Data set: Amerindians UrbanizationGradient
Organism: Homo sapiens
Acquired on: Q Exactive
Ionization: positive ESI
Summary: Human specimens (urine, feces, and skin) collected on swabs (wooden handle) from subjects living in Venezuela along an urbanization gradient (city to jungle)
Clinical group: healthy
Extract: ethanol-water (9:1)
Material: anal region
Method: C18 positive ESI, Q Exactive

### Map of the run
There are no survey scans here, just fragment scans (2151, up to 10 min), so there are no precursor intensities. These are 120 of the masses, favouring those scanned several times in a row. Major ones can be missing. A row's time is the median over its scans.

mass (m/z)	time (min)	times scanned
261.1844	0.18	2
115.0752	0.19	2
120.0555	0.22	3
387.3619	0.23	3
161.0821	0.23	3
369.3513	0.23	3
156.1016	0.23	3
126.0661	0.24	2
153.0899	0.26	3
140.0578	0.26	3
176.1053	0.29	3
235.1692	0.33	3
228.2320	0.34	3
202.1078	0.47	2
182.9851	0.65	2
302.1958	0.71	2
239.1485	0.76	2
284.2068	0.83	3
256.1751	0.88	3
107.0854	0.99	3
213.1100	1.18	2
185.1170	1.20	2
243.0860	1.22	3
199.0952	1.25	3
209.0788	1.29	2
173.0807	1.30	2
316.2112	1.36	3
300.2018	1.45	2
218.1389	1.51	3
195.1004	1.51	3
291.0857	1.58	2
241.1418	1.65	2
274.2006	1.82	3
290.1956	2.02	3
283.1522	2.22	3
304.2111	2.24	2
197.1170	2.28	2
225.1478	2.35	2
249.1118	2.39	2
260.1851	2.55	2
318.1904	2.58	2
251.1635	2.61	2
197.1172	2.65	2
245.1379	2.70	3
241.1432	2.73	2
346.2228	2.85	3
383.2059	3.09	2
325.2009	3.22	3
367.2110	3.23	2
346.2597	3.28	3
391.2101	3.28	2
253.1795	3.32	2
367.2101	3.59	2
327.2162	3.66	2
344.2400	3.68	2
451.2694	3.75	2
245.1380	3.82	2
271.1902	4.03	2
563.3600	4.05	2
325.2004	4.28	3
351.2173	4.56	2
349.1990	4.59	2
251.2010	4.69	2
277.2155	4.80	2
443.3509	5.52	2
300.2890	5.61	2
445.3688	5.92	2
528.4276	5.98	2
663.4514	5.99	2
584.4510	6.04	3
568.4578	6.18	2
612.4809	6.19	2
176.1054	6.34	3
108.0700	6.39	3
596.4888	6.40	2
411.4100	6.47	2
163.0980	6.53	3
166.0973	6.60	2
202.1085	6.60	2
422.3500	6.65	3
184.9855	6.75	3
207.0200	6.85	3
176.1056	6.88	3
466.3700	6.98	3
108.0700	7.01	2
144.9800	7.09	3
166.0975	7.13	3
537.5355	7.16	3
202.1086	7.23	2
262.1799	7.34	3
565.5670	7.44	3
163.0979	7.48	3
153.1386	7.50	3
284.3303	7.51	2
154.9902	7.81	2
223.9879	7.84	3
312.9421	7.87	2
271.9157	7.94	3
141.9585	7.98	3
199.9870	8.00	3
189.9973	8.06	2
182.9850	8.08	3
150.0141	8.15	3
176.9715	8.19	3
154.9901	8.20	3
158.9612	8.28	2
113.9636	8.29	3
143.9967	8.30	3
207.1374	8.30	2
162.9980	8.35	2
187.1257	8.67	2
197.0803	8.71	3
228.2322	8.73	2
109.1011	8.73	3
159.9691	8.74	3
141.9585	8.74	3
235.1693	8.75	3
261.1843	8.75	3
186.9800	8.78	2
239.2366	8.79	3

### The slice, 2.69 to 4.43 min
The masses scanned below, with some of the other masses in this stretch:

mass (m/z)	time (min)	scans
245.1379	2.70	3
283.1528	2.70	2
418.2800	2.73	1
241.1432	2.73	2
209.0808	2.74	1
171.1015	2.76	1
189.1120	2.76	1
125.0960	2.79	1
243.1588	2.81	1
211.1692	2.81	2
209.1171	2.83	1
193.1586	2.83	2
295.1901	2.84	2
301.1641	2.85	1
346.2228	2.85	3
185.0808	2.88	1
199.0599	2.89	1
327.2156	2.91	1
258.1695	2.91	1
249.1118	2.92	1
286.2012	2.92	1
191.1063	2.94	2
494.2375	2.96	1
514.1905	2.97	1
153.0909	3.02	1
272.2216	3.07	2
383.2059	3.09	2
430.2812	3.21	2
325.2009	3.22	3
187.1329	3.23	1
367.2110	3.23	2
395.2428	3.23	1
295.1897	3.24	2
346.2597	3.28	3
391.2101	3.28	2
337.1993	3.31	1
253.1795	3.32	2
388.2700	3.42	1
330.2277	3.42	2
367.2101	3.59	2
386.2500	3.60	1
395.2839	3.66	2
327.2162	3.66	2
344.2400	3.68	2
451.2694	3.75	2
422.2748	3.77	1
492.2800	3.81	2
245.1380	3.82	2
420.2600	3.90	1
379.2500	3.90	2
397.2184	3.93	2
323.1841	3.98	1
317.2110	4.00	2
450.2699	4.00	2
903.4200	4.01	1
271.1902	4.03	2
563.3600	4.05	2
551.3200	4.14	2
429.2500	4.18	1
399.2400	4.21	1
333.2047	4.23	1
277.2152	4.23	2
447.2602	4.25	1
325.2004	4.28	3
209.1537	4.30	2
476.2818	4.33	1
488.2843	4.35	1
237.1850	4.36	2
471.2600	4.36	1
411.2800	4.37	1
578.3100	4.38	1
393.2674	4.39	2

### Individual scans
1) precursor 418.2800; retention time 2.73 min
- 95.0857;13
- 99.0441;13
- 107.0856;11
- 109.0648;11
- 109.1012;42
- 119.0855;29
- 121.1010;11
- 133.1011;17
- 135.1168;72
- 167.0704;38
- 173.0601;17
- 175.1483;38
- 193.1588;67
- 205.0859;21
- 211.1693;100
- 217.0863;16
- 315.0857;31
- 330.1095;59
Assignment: Likely formula C21H36O7 ([M+NH4]+, ion C21H40NO7+). (p = 0.96).
Peaks: 95.0857 C7H11+ | 99.0441 C5H7O2+ | 107.0856 C8H11+ | 109.0648 C7H9O+ | 109.1012 C8H13+ | 119.0855 C9H11+ | 135.1168 C10H15+ | 167.0704 C9H11O3+ | 173.0601 C11H9O2+ | 175.1483 C13H19+ | 193.1588 C13H21O+ | 205.0859 C12H13O3+ | 211.1693 C13H23O2+ | 217.0863 C13H13O3+

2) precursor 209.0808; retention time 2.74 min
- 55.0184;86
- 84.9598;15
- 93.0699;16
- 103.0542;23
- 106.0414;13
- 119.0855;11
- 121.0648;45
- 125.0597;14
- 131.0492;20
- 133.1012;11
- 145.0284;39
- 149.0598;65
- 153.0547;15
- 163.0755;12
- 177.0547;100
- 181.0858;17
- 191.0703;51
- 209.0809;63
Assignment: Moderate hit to Sinapaldehyde, COc1cc(C=CC=O)cc(OC)c1O; C11H12O4 as [M+H]+. The formula is firmer than the structure.
Peaks: 55.0184 C3H3O+ | 93.0699 C7H9+ | 103.0542 C8H7+ | 121.0648 C8H9O+ | 131.0492 C9H7O+ | 145.0284 C9H5O2+ | 149.0598 C9H9O2+ | 153.0547 C8H9O3+ | 177.0547 C10H9O3+ | 191.0703 C11H11O3+ | 209.0809 C11H13O4+ (precursor)

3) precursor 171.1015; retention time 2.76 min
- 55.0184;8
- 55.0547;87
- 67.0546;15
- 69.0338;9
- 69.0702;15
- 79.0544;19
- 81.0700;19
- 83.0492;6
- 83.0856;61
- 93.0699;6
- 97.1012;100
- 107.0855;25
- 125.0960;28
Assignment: Composition C9H15O3+; not identified further. (p = 1.00). Class: Lactones.
Peaks: 55.0184 C3H3O+ | 55.0547 C4H7+ | 67.0546 C5H7+ | 69.0338 C4H5O+ | 69.0702 C5H9+ | 79.0544 C6H7+ | 81.0700 C6H9+ | 83.0492 C5H7O+ | 83.0856 C6H11+ | 93.0699 C7H9+ | 97.1012 C7H13+ | 107.0855 C8H11+

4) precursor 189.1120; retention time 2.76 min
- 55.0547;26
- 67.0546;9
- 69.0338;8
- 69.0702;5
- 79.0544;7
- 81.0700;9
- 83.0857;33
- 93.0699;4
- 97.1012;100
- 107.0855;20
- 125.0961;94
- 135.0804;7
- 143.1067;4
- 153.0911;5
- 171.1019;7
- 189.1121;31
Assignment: Composition C9H17O4+; not identified further. (p = 1.00).
Peaks: 55.0547 C4H7+ | 67.0546 C5H7+ | 69.0338 C4H5O+ | 69.0702 C5H9+ | 79.0544 C6H7+ | 81.0700 C6H9+ | 83.0857 C6H11+ | 93.0699 C7H9+ | 97.1012 C7H13+ | 107.0855 C8H11+ | 143.1067 C8H15O2+ | 153.0911 C9H13O2+ | 171.1019 C9H15O3+ | 189.1121 C9H17O4+ (precursor)

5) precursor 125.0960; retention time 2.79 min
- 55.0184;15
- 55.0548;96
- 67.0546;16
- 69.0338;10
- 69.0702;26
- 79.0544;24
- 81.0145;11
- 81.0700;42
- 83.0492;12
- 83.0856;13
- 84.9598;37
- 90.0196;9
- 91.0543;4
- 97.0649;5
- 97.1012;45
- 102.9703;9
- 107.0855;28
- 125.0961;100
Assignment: Composition C8H13O+; not identified further. (p = 1.00).
Peaks: 55.0184 C3H3O+ | 55.0548 C4H7+ | 67.0546 C5H7+ | 69.0338 C4H5O+ | 69.0702 C5H9+ | 79.0544 C6H7+ | 81.0700 C6H9+ | 83.0492 C5H7O+ | 83.0856 C6H11+ | 91.0543 C7H7+ | 97.0649 C6H9O+ | 97.1012 C7H13+ | 107.0855 C8H11+

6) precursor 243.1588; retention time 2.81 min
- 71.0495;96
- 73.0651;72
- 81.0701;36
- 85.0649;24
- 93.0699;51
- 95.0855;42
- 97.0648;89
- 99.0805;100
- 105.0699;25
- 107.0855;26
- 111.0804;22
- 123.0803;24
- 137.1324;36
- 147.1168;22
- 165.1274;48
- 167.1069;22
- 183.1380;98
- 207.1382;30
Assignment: Likely formula C13H22O4 ([M+H]+, ion C13H23O4+). (p = 0.90).
Peaks: 71.0495 C4H7O+ | 73.0651 C4H9O+ | 81.0701 C6H9+ | 85.0649 C5H9O+ | 93.0699 C7H9+ | 95.0855 C7H11+ | 97.0648 C6H9O+ | 99.0805 C6H11O+ | 105.0699 C8H9+ | 107.0855 C8H11+ | 111.0804 C7H11O+ | 137.1324 C10H17+ | 147.1168 C11H15+ | 165.1274 C11H17O+ | 167.1069 C10H15O2+ | 183.1380 C11H19O2+ | 207.1382 C13H19O2+

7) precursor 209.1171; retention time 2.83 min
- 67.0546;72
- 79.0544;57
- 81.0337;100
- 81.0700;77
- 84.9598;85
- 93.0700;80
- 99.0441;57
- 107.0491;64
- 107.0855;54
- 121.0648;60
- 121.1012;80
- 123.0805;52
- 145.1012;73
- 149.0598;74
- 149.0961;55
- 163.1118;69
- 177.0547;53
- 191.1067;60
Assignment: Composition C12H17O3+; not identified further. (p = 1.00).
Peaks: 67.0546 C5H7+ | 79.0544 C6H7+ | 81.0337 C5H5O+ | 81.0700 C6H9+ | 93.0700 C7H9+ | 99.0441 C5H7O2+ | 107.0491 C7H7O+ | 107.0855 C8H11+ | 121.0648 C8H9O+ | 145.1012 C11H13+ | 149.0598 C9H9O2+ | 149.0961 C10H13O+ | 163.1118 C11H15O+ | 191.1067 C12H15O2+

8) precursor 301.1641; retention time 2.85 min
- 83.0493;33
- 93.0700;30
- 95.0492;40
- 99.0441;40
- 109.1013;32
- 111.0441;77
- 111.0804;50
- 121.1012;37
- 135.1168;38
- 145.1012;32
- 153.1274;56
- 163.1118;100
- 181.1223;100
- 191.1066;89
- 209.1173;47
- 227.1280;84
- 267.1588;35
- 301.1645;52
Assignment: Best ion formula, uncertain: C15H25O6+. (p = 0.88).
Peaks: 83.0493 C5H7O+ | 93.0700 C7H9+ | 95.0492 C6H7O+ | 99.0441 C5H7O2+ | 109.1013 C8H13+ | 111.0441 C6H7O2+ | 111.0804 C7H11O+ | 135.1168 C10H15+ | 145.1012 C11H13+ | 153.1274 C10H17O+ | 163.1118 C11H15O+ | 181.1223 C11H17O2+ | 191.1066 C12H15O2+ | 209.1173 C12H17O3+ | 227.1280 C12H19O4+ | 301.1645 C15H25O6+ (precursor)

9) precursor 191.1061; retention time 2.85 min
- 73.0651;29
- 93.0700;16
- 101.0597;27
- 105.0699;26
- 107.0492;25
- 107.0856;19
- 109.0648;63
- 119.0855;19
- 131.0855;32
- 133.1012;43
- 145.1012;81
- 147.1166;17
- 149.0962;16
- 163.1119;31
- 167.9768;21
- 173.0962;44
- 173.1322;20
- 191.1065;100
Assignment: Composition C12H15O2+; not identified further. (p = 1.00).
Peaks: 73.0651 C4H9O+ | 93.0700 C7H9+ | 101.0597 C5H9O2+ | 105.0699 C8H9+ | 107.0492 C7H7O+ | 107.0856 C8H11+ | 109.0648 C7H9O+ | 119.0855 C9H11+ | 131.0855 C10H11+ | 145.1012 C11H13+ | 147.1166 C11H15+ | 149.0962 C10H13O+ | 163.1119 C11H15O+ | 173.0962 C12H13O+ | 191.1065 C12H15O2+ (precursor)

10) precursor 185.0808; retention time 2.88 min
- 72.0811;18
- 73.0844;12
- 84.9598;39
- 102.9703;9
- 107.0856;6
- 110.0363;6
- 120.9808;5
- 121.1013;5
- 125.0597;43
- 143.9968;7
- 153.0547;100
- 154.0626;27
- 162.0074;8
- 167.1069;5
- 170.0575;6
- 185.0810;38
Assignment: Likely formula C9H12O4 ([M+H]+, ion C9H13O4+). (p = 0.90).
Possible structures for C9H12O4 [M+H]+ (probability): 0.26 3,4,5-Trimethoxyphenol, COc1cc(O)cc(OC)c1OC | 0.11 2,4,5-trimethoxyphenol, COc1cc(OC)c(OC)cc1O | 0.09 2,3,5-trimethoxyphenol, COc1cc(O)c(OC)c(OC)c1 | 0.03 2,4-dimethoxy-6-methylbenzene-1,3-diol, COc1cc(C)c(O)c(OC)c1O | 0.51 not listed
Peaks: 107.0856 C8H11+ | 125.0597 C7H9O2+ | 153.0547 C8H9O3+ | 154.0626 C8H10O3+• | 185.0810 C9H13O4+ (precursor)

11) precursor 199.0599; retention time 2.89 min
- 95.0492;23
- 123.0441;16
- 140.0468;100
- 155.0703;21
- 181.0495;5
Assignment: Putatively Syringic acid (C9H10O5, [M+H]+): COc1cc(C(=O)O)cc(OC)c1O.
Peaks: 95.0492 C6H7O+ | 123.0441 C7H7O2+ | 140.0468 C7H8O3+• | 155.0703 C8H11O3+ | 181.0495 C9H9O4+

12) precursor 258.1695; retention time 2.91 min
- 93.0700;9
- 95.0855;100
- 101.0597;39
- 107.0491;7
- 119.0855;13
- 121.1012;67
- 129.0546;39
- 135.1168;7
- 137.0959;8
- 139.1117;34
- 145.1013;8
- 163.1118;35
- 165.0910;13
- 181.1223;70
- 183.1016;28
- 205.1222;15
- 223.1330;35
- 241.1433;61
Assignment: Composition C13H24NO4+; not identified further. (p = 1.00).
Peaks: 93.0700 C7H9+ | 95.0855 C7H11+ | 101.0597 C5H9O2+ | 107.0491 C7H7O+ | 119.0855 C9H11+ | 129.0546 C6H9O3+ | 135.1168 C10H15+ | 137.0959 C9H13O+ | 139.1117 C9H15O+ | 145.1013 C11H13+ | 163.1118 C11H15O+ | 165.0910 C10H13O2+ | 181.1223 C11H17O2+ | 183.1016 C10H15O3+ | 205.1222 C13H17O2+ | 223.1330 C13H19O3+ | 241.1433 C13H21O4+

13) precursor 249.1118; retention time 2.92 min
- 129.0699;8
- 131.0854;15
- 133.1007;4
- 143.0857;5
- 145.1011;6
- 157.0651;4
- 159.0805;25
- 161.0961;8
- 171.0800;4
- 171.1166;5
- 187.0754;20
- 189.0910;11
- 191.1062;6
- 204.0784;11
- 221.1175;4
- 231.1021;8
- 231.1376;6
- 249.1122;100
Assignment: Composition C14H17O4+; not identified further. (p = 1.00).
Peaks: 129.0699 C10H9+ | 131.0854 C10H11+ | 143.0857 C11H11+ | 145.1011 C11H13+ | 157.0651 C11H9O+ | 159.0805 C11H11O+ | 161.0961 C11H13O+ | 171.0800 C12H11O+ | 171.1166 C13H15+ | 187.0754 C12H11O2+ | 189.0910 C12H13O2+ | 191.1062 C12H15O2+ | 204.0784 C12H12O3+• | 221.1175 C13H17O3+ | 231.1021 C14H15O3+ | 249.1122 C14H17O4+ (precursor)

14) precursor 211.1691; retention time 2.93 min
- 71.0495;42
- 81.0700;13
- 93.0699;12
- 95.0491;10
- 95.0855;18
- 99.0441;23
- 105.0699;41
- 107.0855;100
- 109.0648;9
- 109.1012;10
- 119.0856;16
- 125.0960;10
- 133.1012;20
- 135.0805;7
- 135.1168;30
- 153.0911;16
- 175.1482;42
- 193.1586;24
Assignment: Composition C13H23O2+; not identified further. (p = 1.00).
Peaks: 71.0495 C4H7O+ | 81.0700 C6H9+ | 93.0699 C7H9+ | 95.0491 C6H7O+ | 95.0855 C7H11+ | 99.0441 C5H7O2+ | 105.0699 C8H9+ | 107.0855 C8H11+ | 109.0648 C7H9O+ | 109.1012 C8H13+ | 135.1168 C10H15+ | 153.0911 C9H13O2+ | 175.1482 C13H19+ | 193.1586 C13H21O+

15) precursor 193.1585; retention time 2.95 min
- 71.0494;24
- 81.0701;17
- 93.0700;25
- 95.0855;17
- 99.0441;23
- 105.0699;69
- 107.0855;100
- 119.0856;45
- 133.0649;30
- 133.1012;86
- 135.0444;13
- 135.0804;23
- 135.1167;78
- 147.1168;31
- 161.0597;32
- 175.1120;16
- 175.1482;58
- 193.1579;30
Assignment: Composition C13H21O+; not identified further. (p = 1.00).
Peaks: 71.0494 C4H7O+ | 81.0701 C6H9+ | 93.0700 C7H9+ | 95.0855 C7H11+ | 105.0699 C8H9+ | 107.0855 C8H11+ | 119.0856 C9H11+ | 135.1167 C10H15+ | 147.1168 C11H15+ | 175.1482 C13H19+ | 193.1579 C13H21O+ (precursor)

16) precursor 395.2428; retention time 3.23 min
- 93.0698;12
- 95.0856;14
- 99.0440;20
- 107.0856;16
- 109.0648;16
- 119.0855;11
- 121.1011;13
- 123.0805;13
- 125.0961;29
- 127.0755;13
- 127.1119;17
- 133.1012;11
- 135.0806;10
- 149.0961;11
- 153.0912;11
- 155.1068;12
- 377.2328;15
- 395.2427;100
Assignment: Best ion formula, uncertain: C22H35O6+. (p = 0.67).
Peaks: 93.0698 C7H9+ | 95.0856 C7H11+ | 99.0440 C5H7O2+ | 107.0856 C8H11+ | 109.0648 C7H9O+ | 119.0855 C9H11+ | 127.0755 C7H11O2+ | 127.1119 C8H15O+ | 149.0961 C10H13O+ | 153.0912 C9H13O2+ | 155.1068 C9H15O2+ | 377.2328 C22H33O5+ | 395.2427 C22H35O6+ (precursor)

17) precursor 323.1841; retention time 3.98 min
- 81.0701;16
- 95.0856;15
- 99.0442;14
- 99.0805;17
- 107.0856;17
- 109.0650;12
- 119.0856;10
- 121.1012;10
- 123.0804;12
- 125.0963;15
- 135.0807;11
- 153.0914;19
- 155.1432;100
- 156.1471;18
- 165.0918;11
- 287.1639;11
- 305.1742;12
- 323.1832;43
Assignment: Best ion formula, uncertain: C18H27O5+. A better scan would help confirm this. (p = 0.75).
Peaks: 81.0701 C6H9+ | 95.0856 C7H11+ | 99.0442 C5H7O2+ | 99.0805 C6H11O+ | 107.0856 C8H11+ | 109.0650 C7H9O+ | 119.0856 C9H11+ | 153.0914 C9H13O2+ | 155.1432 C10H19O+ | 165.0918 C10H13O2+ | 287.1639 C18H23O3+ | 305.1742 C18H25O4+ | 323.1832 C18H27O5+ (precursor)

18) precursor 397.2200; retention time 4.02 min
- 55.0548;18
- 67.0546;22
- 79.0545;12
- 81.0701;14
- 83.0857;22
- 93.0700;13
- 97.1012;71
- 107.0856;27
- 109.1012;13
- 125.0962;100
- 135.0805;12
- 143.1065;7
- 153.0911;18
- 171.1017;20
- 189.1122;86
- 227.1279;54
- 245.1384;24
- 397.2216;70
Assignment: Best ion formula, uncertain: C19H34NaO7+. This ion alone may not settle the call. (p = 0.82).
Peaks: 55.0548 C4H7+ | 67.0546 C5H7+ | 79.0545 C6H7+ | 81.0701 C6H9+ | 83.0857 C6H11+ | 93.0700 C7H9+ | 97.1012 C7H13+ | 107.0856 C8H11+ | 109.1012 C8H13+ | 143.1065 C8H15O2+ | 153.0911 C9H13O2+ | 171.1017 C9H15O3+ | 189.1122 C9H17O4+ | 227.1279 C12H19O4+ | 245.1384 C12H21O5+ | 397.2216 C19H34NaO7+ (precursor)

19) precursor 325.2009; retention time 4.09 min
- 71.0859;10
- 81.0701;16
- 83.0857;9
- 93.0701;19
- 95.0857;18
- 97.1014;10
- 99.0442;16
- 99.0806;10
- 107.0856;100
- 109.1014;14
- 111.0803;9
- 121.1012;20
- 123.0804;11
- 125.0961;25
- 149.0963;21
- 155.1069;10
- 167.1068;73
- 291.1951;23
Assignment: A weak lead: FA 18:4;O3, C18H28O5, [M+H]+. (p = 0.51).
Peaks: 71.0859 C5H11+ | 81.0701 C6H9+ | 83.0857 C6H11+ | 93.0701 C7H9+ | 95.0857 C7H11+ | 97.1014 C7H13+ | 99.0442 C5H7O2+ | 99.0806 C6H11O+ | 107.0856 C8H11+ | 109.1014 C8H13+ | 111.0803 C7H11O+ | 149.0963 C10H13O+ | 155.1069 C9H15O2+ | 167.1068 C10H15O2+

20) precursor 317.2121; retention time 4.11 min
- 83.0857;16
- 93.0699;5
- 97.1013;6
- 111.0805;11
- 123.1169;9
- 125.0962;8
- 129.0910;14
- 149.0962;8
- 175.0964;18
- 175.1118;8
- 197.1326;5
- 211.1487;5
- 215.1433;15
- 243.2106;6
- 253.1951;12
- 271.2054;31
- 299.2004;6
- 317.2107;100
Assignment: Best ion formula, uncertain: C20H29O3+. (p = 0.80).
Peaks: 83.0857 C6H11+ | 93.0699 C7H9+ | 97.1013 C7H13+ | 111.0805 C7H11O+ | 123.1169 C9H15+ | 129.0910 C7H13O2+ | 149.0962 C10H13O+ | 175.1118 C12H15O+ | 197.1326 C15H17+ | 211.1487 C16H19+ | 215.1433 C15H19O+ | 243.2106 C18H27+ | 253.1951 C19H25+ | 271.2054 C19H27O+ | 299.2004 C20H27O2+ | 317.2107 C20H29O3+ (precursor)

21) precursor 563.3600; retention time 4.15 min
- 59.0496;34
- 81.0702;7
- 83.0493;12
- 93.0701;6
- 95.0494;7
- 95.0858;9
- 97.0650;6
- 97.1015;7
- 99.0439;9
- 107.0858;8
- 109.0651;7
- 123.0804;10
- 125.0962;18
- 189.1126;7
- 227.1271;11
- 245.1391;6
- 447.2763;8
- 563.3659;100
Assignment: Low-mass fragments fit 109.0651 C7H9O+, 107.0858 C8H11+, 97.1015 C7H13+, 97.0650 C6H9O+, 95.0858 C7H11+, 95.0494 C6H7O+, 93.0701 C7H9+, 83.0493 C5H7O+, 81.0702 C6H9+, 59.0496 C3H7O+. Ranked ion formulas (unconfirmed): C32H51O8+ 0.21. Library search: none.

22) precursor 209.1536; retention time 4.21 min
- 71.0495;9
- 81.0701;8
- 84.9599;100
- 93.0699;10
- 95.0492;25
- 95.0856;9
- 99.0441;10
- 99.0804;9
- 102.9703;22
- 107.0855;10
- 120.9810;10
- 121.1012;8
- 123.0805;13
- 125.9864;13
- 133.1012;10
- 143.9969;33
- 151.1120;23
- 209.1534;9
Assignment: Composition C13H21O2+; not identified further. A better scan would help confirm this. Some main peaks are unassigned, so the spectrum may be mixed.

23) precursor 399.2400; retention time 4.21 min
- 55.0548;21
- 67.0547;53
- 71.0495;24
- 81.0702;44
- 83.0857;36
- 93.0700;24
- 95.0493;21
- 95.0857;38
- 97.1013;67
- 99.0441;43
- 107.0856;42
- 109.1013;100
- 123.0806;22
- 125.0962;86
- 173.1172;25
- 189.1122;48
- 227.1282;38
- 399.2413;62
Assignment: Low-mass fragments fit 109.1013 C8H13+, 107.0856 C8H11+, 99.0441 C5H7O2+, 97.1013 C7H13+, 95.0857 C7H11+, 95.0493 C6H7O+, 93.0700 C7H9+, 83.0857 C6H11+, 81.0702 C6H9+, 71.0495 C4H7O+, 67.0547 C5H7+, 55.0548 C4H7+. Ranked ion formulas (unconfirmed): C20H36N2O4P+ 0.10. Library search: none.

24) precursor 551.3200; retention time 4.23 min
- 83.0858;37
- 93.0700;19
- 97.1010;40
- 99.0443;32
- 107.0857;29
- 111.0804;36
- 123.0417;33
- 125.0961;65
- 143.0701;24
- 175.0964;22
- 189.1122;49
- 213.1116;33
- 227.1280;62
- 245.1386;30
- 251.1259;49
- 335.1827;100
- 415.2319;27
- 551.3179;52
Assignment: Low-mass fragments fit 107.0857 C8H11+, 99.0443 C5H7O2+, 97.1010 C7H13+, 93.0700 C7H9+, 83.0858 C6H11+. Ranked ion formulas (unconfirmed): C28H48NaO9+ 0.12. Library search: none.

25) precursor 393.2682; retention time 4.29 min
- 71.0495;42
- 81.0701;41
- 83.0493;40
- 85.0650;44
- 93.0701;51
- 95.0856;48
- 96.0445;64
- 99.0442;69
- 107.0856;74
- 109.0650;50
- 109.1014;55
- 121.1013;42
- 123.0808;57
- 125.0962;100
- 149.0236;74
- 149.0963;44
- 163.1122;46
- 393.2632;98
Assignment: Low-mass fragments fit 163.1122 C11H15O+, 149.0963 C10H13O+, 109.1014 C8H13+, 109.0650 C7H9O+, 107.0856 C8H11+, 99.0442 C5H7O2+, 96.0445 C5H6NO+, 95.0856 C7H11+, 93.0701 C7H9+, 85.0650 C5H9O+, 83.0493 C5H7O+, 81.0701 C6H9+, 71.0495 C4H7O+. Ranked ion formulas (unconfirmed): C20H41O5S+ 0.10. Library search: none.

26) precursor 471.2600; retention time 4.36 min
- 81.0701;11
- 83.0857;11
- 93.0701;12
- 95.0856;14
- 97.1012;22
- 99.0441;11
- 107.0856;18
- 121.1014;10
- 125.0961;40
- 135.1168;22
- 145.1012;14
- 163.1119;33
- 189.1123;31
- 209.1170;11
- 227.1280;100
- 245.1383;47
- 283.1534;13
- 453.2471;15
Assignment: Likely formula C24H38O9 ([M+H]+, ion C24H39O9+). (p = 0.83).
Peaks: 81.0701 C6H9+ | 83.0857 C6H11+ | 93.0701 C7H9+ | 95.0856 C7H11+ | 97.1012 C7H13+ | 99.0441 C5H7O2+ | 107.0856 C8H11+ | 135.1168 C10H15+ | 145.1012 C11H13+ | 163.1119 C11H15O+ | 189.1123 C9H17O4+ | 209.1170 C12H17O3+ | 227.1280 C12H19O4+ | 245.1383 C12H21O5+ | 283.1534 C15H23O5+ | 453.2471 C24H37O8+

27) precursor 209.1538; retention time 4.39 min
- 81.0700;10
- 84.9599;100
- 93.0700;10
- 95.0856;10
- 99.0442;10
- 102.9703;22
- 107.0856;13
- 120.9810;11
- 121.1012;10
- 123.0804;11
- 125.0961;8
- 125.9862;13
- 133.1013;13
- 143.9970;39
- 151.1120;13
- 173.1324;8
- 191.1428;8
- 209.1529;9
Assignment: Composition C13H21O2+; not identified further. A better scan would help confirm this. Some main peaks are unassigned, so the spectrum may be mixed.

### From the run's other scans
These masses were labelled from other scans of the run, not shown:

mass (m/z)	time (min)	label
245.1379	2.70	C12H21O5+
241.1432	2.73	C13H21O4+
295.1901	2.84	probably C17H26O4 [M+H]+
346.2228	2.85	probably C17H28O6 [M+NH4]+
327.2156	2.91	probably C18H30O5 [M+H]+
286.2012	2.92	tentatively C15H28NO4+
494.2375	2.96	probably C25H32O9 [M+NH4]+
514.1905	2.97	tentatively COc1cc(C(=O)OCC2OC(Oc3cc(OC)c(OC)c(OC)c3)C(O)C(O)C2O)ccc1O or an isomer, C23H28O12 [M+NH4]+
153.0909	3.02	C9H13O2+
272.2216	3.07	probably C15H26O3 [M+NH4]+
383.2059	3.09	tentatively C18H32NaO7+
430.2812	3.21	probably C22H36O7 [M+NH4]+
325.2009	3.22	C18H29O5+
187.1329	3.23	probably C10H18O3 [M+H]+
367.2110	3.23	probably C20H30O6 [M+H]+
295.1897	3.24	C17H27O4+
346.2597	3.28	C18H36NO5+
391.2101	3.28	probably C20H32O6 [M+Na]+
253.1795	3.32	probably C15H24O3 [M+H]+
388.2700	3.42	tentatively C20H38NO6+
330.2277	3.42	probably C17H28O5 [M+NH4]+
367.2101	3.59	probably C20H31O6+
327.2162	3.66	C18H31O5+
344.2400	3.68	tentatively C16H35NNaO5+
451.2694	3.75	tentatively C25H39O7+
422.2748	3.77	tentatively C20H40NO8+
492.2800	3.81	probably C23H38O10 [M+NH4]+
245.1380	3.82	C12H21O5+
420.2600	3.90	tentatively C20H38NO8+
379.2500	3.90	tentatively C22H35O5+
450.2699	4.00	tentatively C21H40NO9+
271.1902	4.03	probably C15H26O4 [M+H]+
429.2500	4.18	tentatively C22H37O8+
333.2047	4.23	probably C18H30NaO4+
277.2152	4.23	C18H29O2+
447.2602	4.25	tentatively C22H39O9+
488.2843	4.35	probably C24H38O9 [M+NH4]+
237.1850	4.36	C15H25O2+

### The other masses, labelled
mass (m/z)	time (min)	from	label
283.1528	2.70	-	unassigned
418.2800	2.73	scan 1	probably C21H36O7 [M+NH4]+
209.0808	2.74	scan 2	tentatively Sinapaldehyde or an isomer, C11H12O4 [M+H]+
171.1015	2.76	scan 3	C9H15O3+
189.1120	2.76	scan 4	C9H17O4+
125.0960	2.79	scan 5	C8H13O+
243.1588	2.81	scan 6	probably C13H22O4 [M+H]+
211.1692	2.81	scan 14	C13H23O2+
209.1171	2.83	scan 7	C12H17O3+
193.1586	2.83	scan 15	C13H21O+
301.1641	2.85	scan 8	tentatively C15H25O6+
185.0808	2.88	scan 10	probably C9H12O4 [M+H]+
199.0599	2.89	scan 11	putatively Syringic acid, C9H10O5 [M+H]+
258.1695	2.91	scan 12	C13H24NO4+
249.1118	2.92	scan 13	C14H17O4+
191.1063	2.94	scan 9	C12H15O2+
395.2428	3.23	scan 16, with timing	probably [M+H-H2O]+ of the molecule that gives 430.2812 (C22H36O7)
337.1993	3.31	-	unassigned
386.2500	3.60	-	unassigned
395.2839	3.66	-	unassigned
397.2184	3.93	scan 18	tentatively C19H34NaO7+
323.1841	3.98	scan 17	tentatively C18H27O5+
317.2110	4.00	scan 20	tentatively C20H29O3+
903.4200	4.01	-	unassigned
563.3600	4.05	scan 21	unassigned
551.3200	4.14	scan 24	unassigned
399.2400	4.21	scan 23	unassigned
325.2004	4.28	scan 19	tentatively FA 18:4;O3, C18H28O5 [M+H]+
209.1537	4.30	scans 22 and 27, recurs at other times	probably C13H21O2+ (the spectrum may be mixed) (perhaps background, or a peak's tail)
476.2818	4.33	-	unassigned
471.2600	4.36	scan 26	probably C24H38O9 [M+H]+
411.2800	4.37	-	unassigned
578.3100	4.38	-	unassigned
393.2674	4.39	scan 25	unassigned

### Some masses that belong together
- At 3.21 min, 2 masses probably come from one molecule, C22H36O7: 430.2812 [M+NH4]+ and 395.2428 [M+H-H2O]+.